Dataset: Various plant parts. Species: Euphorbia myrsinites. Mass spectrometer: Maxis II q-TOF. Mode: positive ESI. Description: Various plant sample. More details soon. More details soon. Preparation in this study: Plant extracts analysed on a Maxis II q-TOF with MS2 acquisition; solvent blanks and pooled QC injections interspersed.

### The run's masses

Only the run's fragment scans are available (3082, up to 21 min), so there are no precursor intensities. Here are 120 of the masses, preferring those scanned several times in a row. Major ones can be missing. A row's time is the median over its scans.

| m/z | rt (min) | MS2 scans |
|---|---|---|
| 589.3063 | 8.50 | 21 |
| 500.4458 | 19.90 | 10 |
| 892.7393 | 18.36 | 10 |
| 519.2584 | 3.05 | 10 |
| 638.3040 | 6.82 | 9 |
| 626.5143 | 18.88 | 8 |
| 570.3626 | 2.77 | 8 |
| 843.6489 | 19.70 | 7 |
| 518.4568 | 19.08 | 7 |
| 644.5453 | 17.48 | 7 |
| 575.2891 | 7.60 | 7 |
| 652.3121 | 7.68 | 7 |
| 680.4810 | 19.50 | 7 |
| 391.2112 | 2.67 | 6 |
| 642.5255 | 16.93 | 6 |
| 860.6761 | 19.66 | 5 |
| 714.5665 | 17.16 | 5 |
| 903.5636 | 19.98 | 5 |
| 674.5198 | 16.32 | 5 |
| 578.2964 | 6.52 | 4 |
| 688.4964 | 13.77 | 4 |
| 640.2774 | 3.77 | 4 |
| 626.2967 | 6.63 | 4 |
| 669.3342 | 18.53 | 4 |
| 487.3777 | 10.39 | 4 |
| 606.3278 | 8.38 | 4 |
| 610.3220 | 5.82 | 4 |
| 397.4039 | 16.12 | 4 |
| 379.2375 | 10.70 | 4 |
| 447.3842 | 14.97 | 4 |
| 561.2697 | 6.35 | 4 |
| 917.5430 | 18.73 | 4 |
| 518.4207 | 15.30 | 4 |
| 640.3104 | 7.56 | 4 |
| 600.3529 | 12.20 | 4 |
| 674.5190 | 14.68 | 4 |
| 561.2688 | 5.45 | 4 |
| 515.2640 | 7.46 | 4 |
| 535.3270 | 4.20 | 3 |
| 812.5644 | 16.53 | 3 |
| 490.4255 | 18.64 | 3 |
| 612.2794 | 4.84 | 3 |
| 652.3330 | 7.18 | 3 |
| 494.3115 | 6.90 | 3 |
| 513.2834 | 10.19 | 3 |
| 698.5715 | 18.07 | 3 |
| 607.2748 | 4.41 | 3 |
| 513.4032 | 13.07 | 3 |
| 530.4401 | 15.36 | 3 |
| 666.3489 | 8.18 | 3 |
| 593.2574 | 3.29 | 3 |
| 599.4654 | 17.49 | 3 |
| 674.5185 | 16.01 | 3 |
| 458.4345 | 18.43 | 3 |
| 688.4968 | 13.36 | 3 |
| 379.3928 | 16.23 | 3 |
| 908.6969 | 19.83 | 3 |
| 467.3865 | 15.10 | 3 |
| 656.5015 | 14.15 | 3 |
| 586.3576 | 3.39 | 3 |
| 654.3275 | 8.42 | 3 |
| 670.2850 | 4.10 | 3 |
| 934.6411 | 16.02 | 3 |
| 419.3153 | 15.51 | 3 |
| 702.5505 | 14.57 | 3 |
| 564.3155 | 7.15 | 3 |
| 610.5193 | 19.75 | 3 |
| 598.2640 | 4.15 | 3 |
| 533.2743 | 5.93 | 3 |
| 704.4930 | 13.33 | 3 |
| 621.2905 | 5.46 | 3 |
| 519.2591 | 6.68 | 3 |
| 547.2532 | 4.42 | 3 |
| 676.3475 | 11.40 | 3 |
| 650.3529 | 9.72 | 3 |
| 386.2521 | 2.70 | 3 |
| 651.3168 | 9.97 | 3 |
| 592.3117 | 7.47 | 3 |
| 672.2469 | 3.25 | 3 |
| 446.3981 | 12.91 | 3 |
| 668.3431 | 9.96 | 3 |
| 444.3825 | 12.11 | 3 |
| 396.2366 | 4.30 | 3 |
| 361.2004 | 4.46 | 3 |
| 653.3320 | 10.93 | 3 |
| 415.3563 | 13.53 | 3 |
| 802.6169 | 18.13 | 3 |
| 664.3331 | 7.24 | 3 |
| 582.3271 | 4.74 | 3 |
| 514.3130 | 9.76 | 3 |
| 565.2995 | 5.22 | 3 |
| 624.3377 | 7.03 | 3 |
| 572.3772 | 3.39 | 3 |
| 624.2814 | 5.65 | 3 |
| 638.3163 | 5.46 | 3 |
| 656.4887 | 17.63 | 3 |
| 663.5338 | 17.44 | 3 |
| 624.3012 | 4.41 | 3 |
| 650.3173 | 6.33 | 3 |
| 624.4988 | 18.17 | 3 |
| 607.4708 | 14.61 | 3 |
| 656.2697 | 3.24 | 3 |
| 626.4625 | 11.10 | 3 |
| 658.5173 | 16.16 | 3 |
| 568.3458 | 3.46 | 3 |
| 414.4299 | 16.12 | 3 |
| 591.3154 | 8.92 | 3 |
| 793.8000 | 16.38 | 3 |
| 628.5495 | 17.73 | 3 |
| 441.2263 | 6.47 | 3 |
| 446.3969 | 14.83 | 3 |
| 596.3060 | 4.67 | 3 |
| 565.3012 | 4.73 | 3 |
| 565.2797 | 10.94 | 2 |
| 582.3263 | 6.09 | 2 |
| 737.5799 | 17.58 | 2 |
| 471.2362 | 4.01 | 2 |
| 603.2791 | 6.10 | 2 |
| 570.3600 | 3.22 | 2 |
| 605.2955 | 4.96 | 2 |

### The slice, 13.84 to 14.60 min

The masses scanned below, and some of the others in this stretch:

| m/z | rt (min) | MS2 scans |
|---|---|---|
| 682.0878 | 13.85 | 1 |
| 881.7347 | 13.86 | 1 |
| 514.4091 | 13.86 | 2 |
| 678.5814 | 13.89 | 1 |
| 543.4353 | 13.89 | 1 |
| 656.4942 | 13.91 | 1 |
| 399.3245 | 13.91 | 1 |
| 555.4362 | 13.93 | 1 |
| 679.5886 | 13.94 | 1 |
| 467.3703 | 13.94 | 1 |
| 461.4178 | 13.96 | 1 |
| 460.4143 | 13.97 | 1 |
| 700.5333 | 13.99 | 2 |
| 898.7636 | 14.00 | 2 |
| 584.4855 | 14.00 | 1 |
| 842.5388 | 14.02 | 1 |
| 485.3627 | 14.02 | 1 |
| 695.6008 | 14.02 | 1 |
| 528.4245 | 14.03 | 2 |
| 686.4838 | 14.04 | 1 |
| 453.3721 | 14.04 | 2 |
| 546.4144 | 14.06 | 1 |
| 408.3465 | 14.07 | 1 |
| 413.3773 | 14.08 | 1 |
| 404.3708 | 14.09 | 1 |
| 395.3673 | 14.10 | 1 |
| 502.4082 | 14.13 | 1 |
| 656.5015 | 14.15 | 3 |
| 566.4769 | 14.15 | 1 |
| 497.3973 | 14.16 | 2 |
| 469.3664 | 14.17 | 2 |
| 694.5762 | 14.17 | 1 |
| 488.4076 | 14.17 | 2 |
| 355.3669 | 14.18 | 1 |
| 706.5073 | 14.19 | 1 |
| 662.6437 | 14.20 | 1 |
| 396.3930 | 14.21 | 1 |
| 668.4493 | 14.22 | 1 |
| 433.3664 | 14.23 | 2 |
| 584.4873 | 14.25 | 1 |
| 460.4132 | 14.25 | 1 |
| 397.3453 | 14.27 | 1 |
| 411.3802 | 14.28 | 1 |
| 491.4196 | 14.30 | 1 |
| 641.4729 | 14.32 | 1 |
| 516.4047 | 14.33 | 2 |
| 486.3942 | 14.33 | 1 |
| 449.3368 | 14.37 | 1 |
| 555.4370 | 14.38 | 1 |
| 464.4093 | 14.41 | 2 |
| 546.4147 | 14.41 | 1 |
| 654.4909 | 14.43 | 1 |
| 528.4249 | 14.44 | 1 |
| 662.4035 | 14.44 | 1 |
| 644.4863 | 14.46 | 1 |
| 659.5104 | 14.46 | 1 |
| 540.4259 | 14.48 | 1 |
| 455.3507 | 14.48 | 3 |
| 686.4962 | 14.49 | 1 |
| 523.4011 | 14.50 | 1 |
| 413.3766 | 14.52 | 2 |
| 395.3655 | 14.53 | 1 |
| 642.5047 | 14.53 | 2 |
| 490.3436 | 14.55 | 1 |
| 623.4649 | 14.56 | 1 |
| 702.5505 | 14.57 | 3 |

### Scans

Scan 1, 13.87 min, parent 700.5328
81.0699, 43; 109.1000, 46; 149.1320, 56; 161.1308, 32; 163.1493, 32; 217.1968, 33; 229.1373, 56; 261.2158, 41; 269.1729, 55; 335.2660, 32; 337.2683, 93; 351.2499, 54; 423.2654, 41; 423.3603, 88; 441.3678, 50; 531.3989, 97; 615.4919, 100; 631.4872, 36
Small ions: 109.1000 C8H13+, 81.0699 C6H9+. No formula scored well. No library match.

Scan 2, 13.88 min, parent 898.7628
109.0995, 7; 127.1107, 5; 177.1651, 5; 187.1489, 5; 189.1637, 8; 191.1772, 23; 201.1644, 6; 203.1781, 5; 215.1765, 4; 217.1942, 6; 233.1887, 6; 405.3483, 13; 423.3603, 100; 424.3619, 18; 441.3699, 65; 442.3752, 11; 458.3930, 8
Likely formula C30H48O2 ([2M+NH4]+, ion C60H100NO4+). Another ion of the same compound would help confirm this.
Peaks: 441.3699 C30H49O2+ | 423.3603 C30H47O+ | 405.3483 C30H45+ | 233.1887 C16H25O+ | 217.1942 C16H25+ | 203.1781 C15H23+ | 189.1637 C14H21+ | 127.1107 C8H15O+

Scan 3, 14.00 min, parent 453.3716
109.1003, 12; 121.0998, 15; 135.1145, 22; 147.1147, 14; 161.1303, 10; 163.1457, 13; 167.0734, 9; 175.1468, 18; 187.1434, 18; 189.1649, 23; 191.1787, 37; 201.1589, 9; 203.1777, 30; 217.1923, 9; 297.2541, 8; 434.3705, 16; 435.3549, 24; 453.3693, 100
The ion is C31H49O2+.

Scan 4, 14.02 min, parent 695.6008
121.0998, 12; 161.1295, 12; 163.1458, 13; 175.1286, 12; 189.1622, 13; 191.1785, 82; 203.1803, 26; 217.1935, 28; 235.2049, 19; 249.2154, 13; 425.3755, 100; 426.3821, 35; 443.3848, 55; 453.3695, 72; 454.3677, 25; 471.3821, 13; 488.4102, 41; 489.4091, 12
No formula scored well. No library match.

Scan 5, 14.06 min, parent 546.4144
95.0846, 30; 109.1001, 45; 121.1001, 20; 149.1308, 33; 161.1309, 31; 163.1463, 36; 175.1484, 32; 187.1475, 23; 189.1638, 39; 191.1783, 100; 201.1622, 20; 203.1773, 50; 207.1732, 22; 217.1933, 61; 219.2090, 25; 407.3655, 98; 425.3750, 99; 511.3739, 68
Tentative composition C33H56NO5+.
Peaks: 511.3739 C33H51O4+ loss of H2O + NH3 | 425.3750 C30H49O+ loss of C3H7NO4 | 407.3655 C30H47+ loss of C3H9NO5 | 219.2090 C16H27+ | 217.1933 C16H25+ | 207.1732 C14H23O+ | 203.1773 C15H23+ | 201.1622 C15H21+ | 191.1783 C14H23+ | 189.1638 C14H21+ | 187.1475 C14H19+ | 109.1001 C8H13+ | 95.0846 C7H11+

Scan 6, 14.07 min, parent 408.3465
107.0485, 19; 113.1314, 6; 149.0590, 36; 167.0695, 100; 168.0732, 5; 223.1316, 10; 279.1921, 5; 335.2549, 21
The ion is C25H46NO3+.
Peaks: 335.2549 C21H35O3+ loss of C4H11N | 223.1316 C13H19O3+ loss of C12H27N | 167.0695 C9H11O3+ | 149.0590 C9H9O2+ | 113.1314 C8H17+ | 107.0485 C7H7O+

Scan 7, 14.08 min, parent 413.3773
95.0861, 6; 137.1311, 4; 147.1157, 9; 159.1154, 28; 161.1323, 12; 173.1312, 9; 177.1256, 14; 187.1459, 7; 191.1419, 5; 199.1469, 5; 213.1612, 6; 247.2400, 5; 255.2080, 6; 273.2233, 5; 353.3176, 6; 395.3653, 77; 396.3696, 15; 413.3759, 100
The ion is C29H49O+. Likely class: Steroids and steroid derivatives.
Peaks: 413.3759 C29H49O+ (precursor) | 395.3653 C29H47+ loss of H2O | 353.3176 C26H41+ loss of C3H8O | 247.2400 C18H31+ loss of C11H18O | 199.1469 C15H19+ | 191.1419 C13H19O+ | 177.1256 C12H17O+ | 173.1312 C13H17+ | 159.1154 C12H15+ | 147.1157 C11H15+ | 137.1311 C10H17+

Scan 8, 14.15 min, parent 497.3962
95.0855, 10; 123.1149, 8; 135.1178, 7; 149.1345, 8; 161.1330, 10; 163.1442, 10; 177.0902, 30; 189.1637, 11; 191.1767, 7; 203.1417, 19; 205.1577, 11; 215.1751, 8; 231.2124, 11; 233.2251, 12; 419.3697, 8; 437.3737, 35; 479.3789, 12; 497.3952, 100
The ion is C33H53O3+.

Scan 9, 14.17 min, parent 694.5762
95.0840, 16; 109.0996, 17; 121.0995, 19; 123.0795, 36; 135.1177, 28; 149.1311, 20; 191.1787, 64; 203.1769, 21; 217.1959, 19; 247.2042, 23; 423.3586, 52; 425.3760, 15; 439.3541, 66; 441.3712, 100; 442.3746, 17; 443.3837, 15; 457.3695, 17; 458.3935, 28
Tentative composition C45H76NO4+.
Peaks: 443.3837 C30H51O2+ | 441.3712 C30H49O2+ | 439.3541 C30H47O2+ | 425.3760 C30H49O+ | 423.3586 C30H47O+ | 247.2042 C17H27O+ | 191.1787 C14H23+ | 123.0795 C8H11O+

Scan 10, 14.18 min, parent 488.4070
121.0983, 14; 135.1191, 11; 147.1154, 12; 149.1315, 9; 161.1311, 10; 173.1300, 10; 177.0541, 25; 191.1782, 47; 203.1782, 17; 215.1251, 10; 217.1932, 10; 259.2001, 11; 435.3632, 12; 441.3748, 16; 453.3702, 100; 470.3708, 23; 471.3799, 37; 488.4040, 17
Likely formula C31H50O3 ([M+NH4]+, ion C31H54NO3+).
Peaks: 488.4040 C31H54NO3+ (precursor) | 471.3799 C31H51O3+ loss of NH3 | 470.3708 C31H50O3+• | 453.3702 C31H49O2+ loss of H2O + NH3 | 217.1932 C16H25+ | 203.1782 C15H23+ | 191.1782 C14H23+ | 177.0541 C10H9O3+ | 147.1154 C11H15+

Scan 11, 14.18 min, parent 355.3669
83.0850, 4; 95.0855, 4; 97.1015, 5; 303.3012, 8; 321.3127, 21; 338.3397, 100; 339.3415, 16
Tentative composition C22H47N2O+.
Peaks: 338.3397 C22H44NO+ loss of NH3 | 97.1015 C7H13+ | 95.0855 C7H11+ | 83.0850 C6H11+

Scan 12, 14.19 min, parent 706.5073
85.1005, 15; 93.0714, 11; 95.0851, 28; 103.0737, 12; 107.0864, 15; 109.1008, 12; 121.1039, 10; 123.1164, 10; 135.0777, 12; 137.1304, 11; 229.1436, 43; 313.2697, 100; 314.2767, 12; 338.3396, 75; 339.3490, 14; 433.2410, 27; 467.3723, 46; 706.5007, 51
Small ions: 123.1164 C9H15+, 109.1008 C8H13+, 95.0851 C7H11+, 85.1005 C6H13+. No formula scored well. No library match.

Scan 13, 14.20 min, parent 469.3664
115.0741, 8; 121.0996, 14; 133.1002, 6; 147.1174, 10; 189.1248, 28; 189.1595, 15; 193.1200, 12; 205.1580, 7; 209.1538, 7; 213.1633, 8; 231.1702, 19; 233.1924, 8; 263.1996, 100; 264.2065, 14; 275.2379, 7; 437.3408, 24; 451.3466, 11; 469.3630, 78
Tentative composition C31H49O3+.
Peaks: 469.3630 C31H49O3+ (precursor) | 437.3408 C30H45O2+ loss of CH4O | 264.2065 C17H28O2+• | 263.1996 C17H27O2+ | 213.1633 C16H21+ | 209.1538 C13H21O2+ | 205.1580 C14H21O+ | 115.0741 C6H11O2+

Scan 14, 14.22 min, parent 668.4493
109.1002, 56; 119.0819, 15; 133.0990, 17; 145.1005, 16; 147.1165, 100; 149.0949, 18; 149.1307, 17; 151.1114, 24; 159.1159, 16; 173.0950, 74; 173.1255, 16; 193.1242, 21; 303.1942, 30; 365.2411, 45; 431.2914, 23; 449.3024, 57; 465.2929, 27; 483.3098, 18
Small ions: 159.1159 C12H15+, 151.1114 C10H15O+, 147.1165 C11H15+, 145.1005 C11H13+, 109.1002 C8H13+. No formula scored well. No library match.

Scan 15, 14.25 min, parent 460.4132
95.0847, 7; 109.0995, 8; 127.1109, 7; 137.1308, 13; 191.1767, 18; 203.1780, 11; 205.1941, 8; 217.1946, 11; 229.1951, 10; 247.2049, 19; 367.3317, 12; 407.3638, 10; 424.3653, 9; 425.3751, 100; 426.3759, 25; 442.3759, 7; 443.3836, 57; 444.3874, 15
Likely formula C30H50O2 ([M+NH4]+, ion C30H54NO2+).
Peaks: 443.3836 C30H51O2+ loss of NH3 | 425.3751 C30H49O+ loss of H2O + NH3 | 407.3638 C30H47+ loss of 2 H2O + NH3 | 247.2049 C17H27O+ | 229.1951 C17H25+ | 217.1946 C16H25+ | 205.1941 C15H25+ | 203.1780 C15H23+ | 137.1308 C10H17+ | 127.1109 C8H15O+ | 95.0847 C7H11+

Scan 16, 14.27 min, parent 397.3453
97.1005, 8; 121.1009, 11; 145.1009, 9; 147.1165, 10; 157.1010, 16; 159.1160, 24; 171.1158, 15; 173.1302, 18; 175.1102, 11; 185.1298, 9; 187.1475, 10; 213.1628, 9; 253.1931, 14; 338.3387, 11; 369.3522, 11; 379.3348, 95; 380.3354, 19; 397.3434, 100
The ion is C28H45O+.
Peaks: 397.3434 C28H45O+ (precursor) | 379.3348 C28H43+ loss of H2O | 253.1931 C19H25+ loss of C9H20O | 213.1628 C16H21+ loss of C12H24O | 187.1475 C14H19+ | 175.1102 C12H15O+ | 171.1158 C13H15+ | 159.1160 C12H15+ | 157.1010 C12H13+ | 147.1165 C11H15+ | 145.1009 C11H13+ | 97.1005 C7H13+

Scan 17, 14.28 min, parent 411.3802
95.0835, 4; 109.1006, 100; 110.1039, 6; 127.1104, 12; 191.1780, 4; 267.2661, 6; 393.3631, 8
Small ions: 109.1006 C8H13+. Candidate ion formulas, none certain: C26H51O3+ 0.37. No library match.

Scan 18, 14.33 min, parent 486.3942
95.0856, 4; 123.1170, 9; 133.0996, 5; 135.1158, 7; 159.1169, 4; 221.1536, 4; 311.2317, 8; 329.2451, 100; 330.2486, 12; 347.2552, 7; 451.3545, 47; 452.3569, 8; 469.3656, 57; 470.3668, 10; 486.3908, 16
The ion is C31H52NO3+.
Peaks: 486.3908 C31H52NO3+ (precursor) | 469.3656 C31H49O3+ loss of NH3 | 451.3545 C31H47O2+ loss of H2O + NH3 | 347.2552 C22H35O3+ loss of C9H17N | 329.2451 C22H33O2+ loss of C9H19NO | 221.1536 C14H21O2+ | 159.1169 C12H15+ | 135.1158 C10H15+ | 123.1170 C9H15+ | 95.0856 C7H11+

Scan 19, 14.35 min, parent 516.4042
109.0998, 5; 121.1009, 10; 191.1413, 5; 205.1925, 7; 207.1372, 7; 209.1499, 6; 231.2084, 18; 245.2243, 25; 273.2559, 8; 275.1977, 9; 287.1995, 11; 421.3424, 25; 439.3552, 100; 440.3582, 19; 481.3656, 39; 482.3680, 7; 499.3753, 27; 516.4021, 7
Likely formula C32H50O4 ([M+NH4]+, ion C32H54NO4+).
Peaks: 516.4021 C32H54NO4+ (precursor) | 499.3753 C32H51O4+ loss of NH3 | 481.3656 C32H49O3+ loss of H2O + NH3 | 439.3552 C30H47O2+ loss of C2H7NO2 | 421.3424 C30H45O+ | 287.1995 C19H27O2+ | 275.1977 C18H27O2+ | 273.2559 C20H33+ | 245.2243 C18H29+ | 231.2084 C17H27+ | 207.1372 C13H19O2+ | 191.1413 C13H19O+ | 109.0998 C8H13+

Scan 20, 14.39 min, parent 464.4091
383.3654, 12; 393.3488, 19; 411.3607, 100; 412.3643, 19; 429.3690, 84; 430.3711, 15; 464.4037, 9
Likely formula C29H50O3 ([M+NH4]+, ion C29H54NO3+).
Peaks: 464.4037 C29H54NO3+ (precursor) | 429.3690 C29H49O2+ loss of H2O + NH3 | 411.3607 C29H47O+ loss of 2 H2O + NH3 | 393.3488 C29H45+ | 383.3654 C28H47+

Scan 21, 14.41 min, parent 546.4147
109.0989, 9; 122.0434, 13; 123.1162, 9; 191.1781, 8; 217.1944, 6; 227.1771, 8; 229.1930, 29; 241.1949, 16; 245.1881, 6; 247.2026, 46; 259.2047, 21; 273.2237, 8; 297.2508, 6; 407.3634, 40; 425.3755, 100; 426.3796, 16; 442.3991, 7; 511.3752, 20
Likely formula C33H52O5 ([M+NH4]+, ion C33H56NO5+).
Peaks: 511.3752 C33H51O4+ loss of H2O + NH3 | 425.3755 C30H49O+ loss of C3H7NO4 | 407.3634 C30H47+ loss of C3H9NO5 | 259.2047 C18H27O+ | 245.1881 C17H25O+ | 241.1949 C18H25+ | 229.1930 C17H25+ | 227.1771 C17H23+ | 217.1944 C16H25+ | 191.1781 C14H23+ | 123.1162 C9H15+

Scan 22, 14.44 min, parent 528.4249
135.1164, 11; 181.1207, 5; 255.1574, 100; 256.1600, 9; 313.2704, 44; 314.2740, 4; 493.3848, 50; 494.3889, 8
The ion is C30H58NO6+.
Peaks: 493.3848 C30H53O5+ loss of H2O + NH3 | 313.2704 C19H37O3+ | 255.1574 C14H23O4+ | 181.1207 C11H17O2+ | 135.1164 C10H15+

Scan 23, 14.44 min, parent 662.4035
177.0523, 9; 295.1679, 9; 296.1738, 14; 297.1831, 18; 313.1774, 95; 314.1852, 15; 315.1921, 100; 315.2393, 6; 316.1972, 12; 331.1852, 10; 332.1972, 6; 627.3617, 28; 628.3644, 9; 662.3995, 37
Tentative composition C40H56NO7+.
Peaks: 662.3995 C40H56NO7+ (precursor) | 627.3617 C40H51O6+ loss of H2O + NH3 | 315.1921 C20H27O3+ | 314.1852 C20H26O3+• | 313.1774 C20H25O3+ | 297.1831 C20H25O2+ | 295.1679 C20H23O2+

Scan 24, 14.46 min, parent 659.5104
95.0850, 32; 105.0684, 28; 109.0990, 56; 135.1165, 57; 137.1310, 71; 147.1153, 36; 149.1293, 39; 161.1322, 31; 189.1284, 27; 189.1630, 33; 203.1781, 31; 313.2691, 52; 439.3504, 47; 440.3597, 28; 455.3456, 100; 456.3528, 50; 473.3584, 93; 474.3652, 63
Small ions: 147.1153 C11H15+, 137.1310 C10H17+, 135.1165 C10H15+, 95.0850 C7H11+. No formula scored well. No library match.

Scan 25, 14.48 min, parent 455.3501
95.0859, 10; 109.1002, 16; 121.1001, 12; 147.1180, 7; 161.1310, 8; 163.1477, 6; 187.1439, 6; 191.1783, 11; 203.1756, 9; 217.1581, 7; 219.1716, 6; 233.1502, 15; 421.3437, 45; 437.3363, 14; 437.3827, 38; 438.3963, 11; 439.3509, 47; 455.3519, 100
The ion is C30H47O3+.

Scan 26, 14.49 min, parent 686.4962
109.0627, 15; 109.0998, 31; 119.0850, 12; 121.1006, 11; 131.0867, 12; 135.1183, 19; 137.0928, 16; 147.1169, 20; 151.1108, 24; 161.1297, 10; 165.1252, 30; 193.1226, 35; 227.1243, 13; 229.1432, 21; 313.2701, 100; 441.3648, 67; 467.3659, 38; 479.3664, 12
Tentative composition C39H69NNaO7+. Another ion of the same compound would help confirm this.
Peaks: 479.3664 C27H52NaO5+ | 467.3659 C26H52NaO5+ | 229.1432 C12H21O4+ | 227.1243 C10H20NaO4+ | 193.1226 C12H17O2+ | 165.1252 C9H18NaO+ | 151.1108 C10H15O+ | 147.1169 C11H15+ | 137.0928 C7H14NaO+ | 119.0850 C9H11+ | 109.0998 C8H13+ | 109.0627 C5H10NaO+

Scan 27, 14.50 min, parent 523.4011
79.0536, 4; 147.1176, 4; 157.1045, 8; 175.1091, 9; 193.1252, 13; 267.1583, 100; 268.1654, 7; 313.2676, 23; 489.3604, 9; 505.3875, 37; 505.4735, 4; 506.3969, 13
Tentative composition C31H55O6+.
Peaks: 506.3969 C31H54O5+• | 505.3875 C31H53O5+ loss of H2O | 267.1583 C15H23O4+ | 79.0536 C6H7+

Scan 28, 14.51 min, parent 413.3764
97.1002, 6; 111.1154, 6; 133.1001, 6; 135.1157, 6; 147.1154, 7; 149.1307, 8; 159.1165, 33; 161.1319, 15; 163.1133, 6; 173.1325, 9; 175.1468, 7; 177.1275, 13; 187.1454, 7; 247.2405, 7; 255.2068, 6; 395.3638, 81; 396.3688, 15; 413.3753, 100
The ion is C29H49O+.
Peaks: 413.3753 C29H49O+ (precursor) | 395.3638 C29H47+ loss of H2O | 247.2405 C18H31+ loss of C11H18O | 177.1275 C12H17O+ | 175.1468 C13H19+ | 173.1325 C13H17+ | 159.1165 C12H15+ | 147.1154 C11H15+ | 135.1157 C10H15+ | 111.1154 C8H15+ | 97.1002 C7H13+

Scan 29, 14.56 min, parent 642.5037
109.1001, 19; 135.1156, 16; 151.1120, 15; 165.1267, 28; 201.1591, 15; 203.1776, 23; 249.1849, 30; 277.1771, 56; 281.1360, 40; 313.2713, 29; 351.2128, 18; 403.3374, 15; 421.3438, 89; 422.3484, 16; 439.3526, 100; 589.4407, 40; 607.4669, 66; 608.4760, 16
Precursor loses H2O + NH3 to 607.4669. Small ions: 151.1120 C10H15O+, 135.1156 C10H15+, 109.1001 C8H13+. No formula scored well. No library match.

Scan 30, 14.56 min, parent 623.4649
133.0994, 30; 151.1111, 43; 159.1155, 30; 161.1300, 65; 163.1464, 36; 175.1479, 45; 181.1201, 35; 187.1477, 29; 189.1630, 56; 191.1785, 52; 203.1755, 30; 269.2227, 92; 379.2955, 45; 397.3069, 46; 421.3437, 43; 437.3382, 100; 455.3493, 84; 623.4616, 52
Tentative composition C40H63O5+.
Peaks: 623.4616 C40H63O5+ (precursor) | 455.3493 C30H47O3+ loss of C10H16O2 | 437.3382 C30H45O2+ loss of C10H18O3 | 421.3437 C30H45O+ | 397.3069 C27H41O2+ | 379.2955 C27H39O+ | 191.1785 C14H23+ | 189.1630 C14H21+ | 187.1477 C14H19+ | 175.1479 C13H19+ | 163.1464 C12H19+ | 159.1155 C12H15+ | 151.1111 C10H15O+

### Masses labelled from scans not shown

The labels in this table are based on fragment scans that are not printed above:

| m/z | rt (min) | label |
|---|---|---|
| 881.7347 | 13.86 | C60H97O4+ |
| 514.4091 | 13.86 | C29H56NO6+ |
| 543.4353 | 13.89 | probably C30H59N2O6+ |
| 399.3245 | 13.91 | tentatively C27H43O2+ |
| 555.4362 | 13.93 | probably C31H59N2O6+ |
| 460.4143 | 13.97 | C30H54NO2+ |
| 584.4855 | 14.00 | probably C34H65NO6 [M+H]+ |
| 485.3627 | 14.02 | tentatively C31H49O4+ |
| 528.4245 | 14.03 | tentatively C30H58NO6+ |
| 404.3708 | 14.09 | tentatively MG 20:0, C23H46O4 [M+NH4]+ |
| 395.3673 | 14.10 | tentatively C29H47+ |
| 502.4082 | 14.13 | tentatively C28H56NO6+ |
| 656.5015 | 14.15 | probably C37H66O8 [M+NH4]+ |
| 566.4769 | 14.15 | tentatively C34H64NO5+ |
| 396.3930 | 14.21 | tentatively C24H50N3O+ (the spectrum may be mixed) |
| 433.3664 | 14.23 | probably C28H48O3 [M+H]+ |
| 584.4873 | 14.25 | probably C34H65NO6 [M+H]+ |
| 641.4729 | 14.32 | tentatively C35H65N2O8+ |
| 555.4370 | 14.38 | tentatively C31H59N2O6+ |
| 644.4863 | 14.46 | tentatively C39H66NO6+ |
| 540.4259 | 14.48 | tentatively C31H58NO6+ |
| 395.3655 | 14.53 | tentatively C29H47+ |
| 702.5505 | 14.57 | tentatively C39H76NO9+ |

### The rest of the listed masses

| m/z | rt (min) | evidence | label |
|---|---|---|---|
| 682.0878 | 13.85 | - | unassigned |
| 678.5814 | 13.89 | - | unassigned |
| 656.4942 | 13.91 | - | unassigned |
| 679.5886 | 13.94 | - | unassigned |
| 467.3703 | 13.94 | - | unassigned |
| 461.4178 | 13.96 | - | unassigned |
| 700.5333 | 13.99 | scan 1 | unassigned |
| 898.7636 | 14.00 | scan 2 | probably C30H48O2 [2M+NH4]+ |
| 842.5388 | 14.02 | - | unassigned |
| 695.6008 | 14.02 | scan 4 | unassigned |
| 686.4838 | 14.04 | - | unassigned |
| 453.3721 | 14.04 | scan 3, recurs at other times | probably C31H49O2+ (perhaps background, or a peak's tail) |
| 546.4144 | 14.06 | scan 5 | tentatively C33H56NO5+ |
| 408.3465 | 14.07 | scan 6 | C25H46NO3+ |
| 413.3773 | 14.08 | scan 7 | C29H49O+ |
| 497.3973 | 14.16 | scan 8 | probably C33H53O3+ |
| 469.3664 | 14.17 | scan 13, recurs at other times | tentatively C31H49O3+ (perhaps background, or a peak's tail) |
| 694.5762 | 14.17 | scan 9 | tentatively C45H76NO4+ |
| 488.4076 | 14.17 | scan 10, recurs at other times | probably C31H50O3 [M+NH4]+ (perhaps background, or a peak's tail) |
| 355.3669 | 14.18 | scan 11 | tentatively C22H47N2O+ |
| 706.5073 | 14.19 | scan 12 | unassigned |
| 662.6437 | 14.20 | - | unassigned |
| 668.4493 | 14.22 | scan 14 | unassigned |
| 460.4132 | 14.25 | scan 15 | probably C30H50O2 [M+NH4]+ |
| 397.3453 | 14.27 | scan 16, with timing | probably [M+H-2H2O]+ of the molecule that gives 433.3664 (C28H48O3) |
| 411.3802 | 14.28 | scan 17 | unassigned |
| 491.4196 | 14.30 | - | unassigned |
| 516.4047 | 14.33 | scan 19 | probably C32H50O4 [M+NH4]+ |
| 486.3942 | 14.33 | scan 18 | C31H52NO3+ |
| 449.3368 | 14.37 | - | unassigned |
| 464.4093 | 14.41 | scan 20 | probably C29H50O3 [M+NH4]+ |
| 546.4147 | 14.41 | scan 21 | probably C33H52O5 [M+NH4]+ |
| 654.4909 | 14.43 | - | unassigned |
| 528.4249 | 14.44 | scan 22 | C30H58NO6+ |
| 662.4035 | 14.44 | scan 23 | tentatively C40H56NO7+ |
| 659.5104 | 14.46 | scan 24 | unassigned |
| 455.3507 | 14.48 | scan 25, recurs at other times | probably C30H47O3+ (perhaps background, or a peak's tail) |
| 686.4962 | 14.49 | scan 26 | tentatively C39H69NNaO7+ |
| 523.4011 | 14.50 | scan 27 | tentatively C31H55O6+ |
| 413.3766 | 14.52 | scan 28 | C29H49O+ |
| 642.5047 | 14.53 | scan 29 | unassigned |
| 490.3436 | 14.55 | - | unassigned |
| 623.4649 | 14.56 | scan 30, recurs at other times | tentatively C40H63O5+ (perhaps background, or a peak's tail) |

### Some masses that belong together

- At 14.23 min, 2 masses probably come from one molecule, C28H48O3: 433.3664 [M+H]+ and 397.3453 [M+H-2H2O]+.